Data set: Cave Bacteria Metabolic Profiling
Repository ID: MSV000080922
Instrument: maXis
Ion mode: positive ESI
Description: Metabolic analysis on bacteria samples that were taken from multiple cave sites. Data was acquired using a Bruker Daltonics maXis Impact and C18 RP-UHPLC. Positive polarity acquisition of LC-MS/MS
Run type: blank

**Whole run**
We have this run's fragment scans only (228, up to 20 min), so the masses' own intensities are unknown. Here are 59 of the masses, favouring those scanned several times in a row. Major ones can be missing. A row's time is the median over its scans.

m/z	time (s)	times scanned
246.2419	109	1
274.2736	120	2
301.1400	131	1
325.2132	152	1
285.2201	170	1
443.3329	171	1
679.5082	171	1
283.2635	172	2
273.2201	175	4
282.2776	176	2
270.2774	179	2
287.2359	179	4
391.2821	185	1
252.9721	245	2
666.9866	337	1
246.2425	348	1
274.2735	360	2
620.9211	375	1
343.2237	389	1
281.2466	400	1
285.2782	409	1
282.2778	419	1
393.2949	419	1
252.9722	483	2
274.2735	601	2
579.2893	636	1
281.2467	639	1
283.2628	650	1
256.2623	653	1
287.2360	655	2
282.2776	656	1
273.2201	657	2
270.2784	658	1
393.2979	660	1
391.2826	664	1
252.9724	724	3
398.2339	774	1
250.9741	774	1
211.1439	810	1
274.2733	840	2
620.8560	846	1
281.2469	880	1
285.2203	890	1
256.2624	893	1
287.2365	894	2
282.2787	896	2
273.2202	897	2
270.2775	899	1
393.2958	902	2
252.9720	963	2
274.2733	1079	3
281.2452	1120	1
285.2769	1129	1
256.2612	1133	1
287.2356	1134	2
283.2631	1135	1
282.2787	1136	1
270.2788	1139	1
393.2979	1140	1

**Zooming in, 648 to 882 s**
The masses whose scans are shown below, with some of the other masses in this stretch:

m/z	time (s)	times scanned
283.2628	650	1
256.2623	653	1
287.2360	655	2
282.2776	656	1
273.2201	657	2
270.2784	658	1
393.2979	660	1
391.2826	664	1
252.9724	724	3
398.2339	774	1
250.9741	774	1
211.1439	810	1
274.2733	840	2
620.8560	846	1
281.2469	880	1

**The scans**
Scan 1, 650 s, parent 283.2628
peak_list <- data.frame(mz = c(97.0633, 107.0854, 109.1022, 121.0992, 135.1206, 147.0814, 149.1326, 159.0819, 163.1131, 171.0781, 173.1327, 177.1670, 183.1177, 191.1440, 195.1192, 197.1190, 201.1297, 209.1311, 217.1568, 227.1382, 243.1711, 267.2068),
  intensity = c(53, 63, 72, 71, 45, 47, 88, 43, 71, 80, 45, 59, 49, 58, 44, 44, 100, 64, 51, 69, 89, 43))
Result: Ion formula probably C18H35O2+. Much of the strong signal is not assigned to this ion.

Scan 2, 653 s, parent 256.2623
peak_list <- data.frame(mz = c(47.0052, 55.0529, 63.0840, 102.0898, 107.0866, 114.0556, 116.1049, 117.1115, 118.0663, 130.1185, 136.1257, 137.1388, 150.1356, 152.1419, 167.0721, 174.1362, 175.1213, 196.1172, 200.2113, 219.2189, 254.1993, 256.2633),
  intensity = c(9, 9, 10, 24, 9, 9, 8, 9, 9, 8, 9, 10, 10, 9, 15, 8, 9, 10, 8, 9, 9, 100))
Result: Low-mass fragments fit 55.0529 C4H7+.

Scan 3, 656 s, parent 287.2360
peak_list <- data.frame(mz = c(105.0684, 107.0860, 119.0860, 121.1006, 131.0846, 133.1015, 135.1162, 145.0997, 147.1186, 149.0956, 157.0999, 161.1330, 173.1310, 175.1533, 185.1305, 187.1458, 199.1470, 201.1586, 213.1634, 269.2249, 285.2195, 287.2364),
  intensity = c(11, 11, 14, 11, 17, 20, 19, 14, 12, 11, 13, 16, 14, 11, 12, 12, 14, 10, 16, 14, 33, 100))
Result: Composition C20H31O+; not identified further.
Assigned peaks:
- 287.2364: C20H31O+ precursor
- 269.2249: C20H29+ (H2O lost)
- 213.1634: C16H21+ (C4H10O lost)
- 199.1470: C15H19+ (C5H12O lost)
- 185.1305: C14H17+ (C6H14O lost)
- 173.1310: C13H17+ (C7H14O lost)
- 161.1330: C12H17+ (C8H14O lost)
- 157.0999: C12H13+ (C8H18O lost)
- 149.0956: C10H13O+ (C10H18 lost)
- 147.1186: C11H15+ (C9H16O lost)
- 145.0997: C11H13+ (C9H18O lost)
- 135.1162: C10H15+ (C10H16O lost)
- 133.1015: C10H13+ (C10H18O lost)
- 131.0846: C10H11+ (C10H20O lost)
- 121.1006: C9H13+ (C11H18O lost)
- 119.0860: C9H11+ (C11H20O lost)
- 107.0860: C8H11+ (C12H20O lost)
- 105.0684: C8H9+ (C12H22O lost)

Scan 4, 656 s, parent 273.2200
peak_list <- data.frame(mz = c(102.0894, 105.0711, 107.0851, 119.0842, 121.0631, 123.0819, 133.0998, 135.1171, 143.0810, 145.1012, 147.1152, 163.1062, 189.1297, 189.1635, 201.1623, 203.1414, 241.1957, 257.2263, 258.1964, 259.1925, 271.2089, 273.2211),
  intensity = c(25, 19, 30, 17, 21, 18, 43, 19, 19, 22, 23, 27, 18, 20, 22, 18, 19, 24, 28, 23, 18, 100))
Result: Ion formula probably C19H29O+.
Assigned peaks:
- 273.2211: C19H29O+ precursor
- 241.1957: C18H25+ (CH4O lost)
- 203.1414: C14H19O+ (C5H10 lost)
- 201.1623: C15H21+ (C4H8O lost)
- 189.1635: C14H21+ (C5H8O lost)
- 189.1297: C13H17O+ (C6H12 lost)
- 147.1152: C11H15+ (C8H14O lost)
- 145.1012: C11H13+ (C8H16O lost)
- 135.1171: C10H15+ (C9H14O lost)
- 133.0998: C10H13+ (C9H16O lost)
- 123.0819: C8H11O+ (C11H18 lost)
- 121.0631: C8H9O+ (C11H20 lost)
- 119.0842: C9H11+ (C10H18O lost)
- 107.0851: C8H11+ (C11H18O lost)
- 105.0711: C8H9+ (C11H20O lost)

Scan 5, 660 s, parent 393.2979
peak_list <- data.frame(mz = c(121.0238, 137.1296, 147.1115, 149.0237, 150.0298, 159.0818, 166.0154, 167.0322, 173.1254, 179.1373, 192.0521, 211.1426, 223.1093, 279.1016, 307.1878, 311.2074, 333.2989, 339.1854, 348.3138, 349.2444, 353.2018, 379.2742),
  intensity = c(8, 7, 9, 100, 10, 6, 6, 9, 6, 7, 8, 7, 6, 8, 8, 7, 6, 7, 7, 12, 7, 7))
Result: Ion formula probably C22H42NaO4+. A better scan would help confirm this.

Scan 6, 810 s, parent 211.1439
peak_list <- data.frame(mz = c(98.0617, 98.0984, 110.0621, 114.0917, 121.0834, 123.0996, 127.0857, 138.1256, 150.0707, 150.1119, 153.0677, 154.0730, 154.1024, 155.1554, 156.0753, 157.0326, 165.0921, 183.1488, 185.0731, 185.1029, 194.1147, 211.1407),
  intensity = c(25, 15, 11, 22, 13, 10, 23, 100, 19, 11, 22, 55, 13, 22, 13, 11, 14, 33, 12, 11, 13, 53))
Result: Losses from the precursor: CO to 183.1488. Low-mass fragments fit 155.1554 C9H19N2+, 98.0984 C6H12N+, 98.0617 C5H8NO+.

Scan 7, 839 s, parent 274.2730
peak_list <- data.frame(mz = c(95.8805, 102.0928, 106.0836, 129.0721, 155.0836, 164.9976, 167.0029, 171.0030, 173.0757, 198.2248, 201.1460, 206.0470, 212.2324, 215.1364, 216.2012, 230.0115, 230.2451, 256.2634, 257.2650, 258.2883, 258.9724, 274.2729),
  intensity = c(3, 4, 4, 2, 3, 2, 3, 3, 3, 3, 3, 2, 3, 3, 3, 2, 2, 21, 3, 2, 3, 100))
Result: Ion formula probably C16H36NO2+.

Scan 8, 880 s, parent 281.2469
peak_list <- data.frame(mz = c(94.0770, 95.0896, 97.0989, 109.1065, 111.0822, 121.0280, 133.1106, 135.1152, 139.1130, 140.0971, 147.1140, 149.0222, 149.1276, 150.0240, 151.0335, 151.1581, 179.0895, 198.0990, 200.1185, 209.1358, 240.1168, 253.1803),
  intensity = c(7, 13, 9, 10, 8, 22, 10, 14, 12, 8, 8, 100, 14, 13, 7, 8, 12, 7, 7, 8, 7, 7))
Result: Low-mass fragments fit 111.0822 C7H11O+.

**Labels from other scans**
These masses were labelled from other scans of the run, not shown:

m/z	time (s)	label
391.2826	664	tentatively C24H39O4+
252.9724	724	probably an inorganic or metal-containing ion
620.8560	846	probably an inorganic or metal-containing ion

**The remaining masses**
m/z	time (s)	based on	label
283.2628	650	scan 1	tentatively C18H35O2+ (the spectrum may be mixed)
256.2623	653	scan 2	unlabelled
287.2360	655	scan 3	C20H31O+
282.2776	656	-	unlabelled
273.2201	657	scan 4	tentatively C19H29O+
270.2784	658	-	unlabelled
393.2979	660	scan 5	tentatively C22H42NaO4+
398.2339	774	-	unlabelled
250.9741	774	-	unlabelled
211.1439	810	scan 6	unlabelled
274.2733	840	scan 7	tentatively C16H36NO2+
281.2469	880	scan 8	unlabelled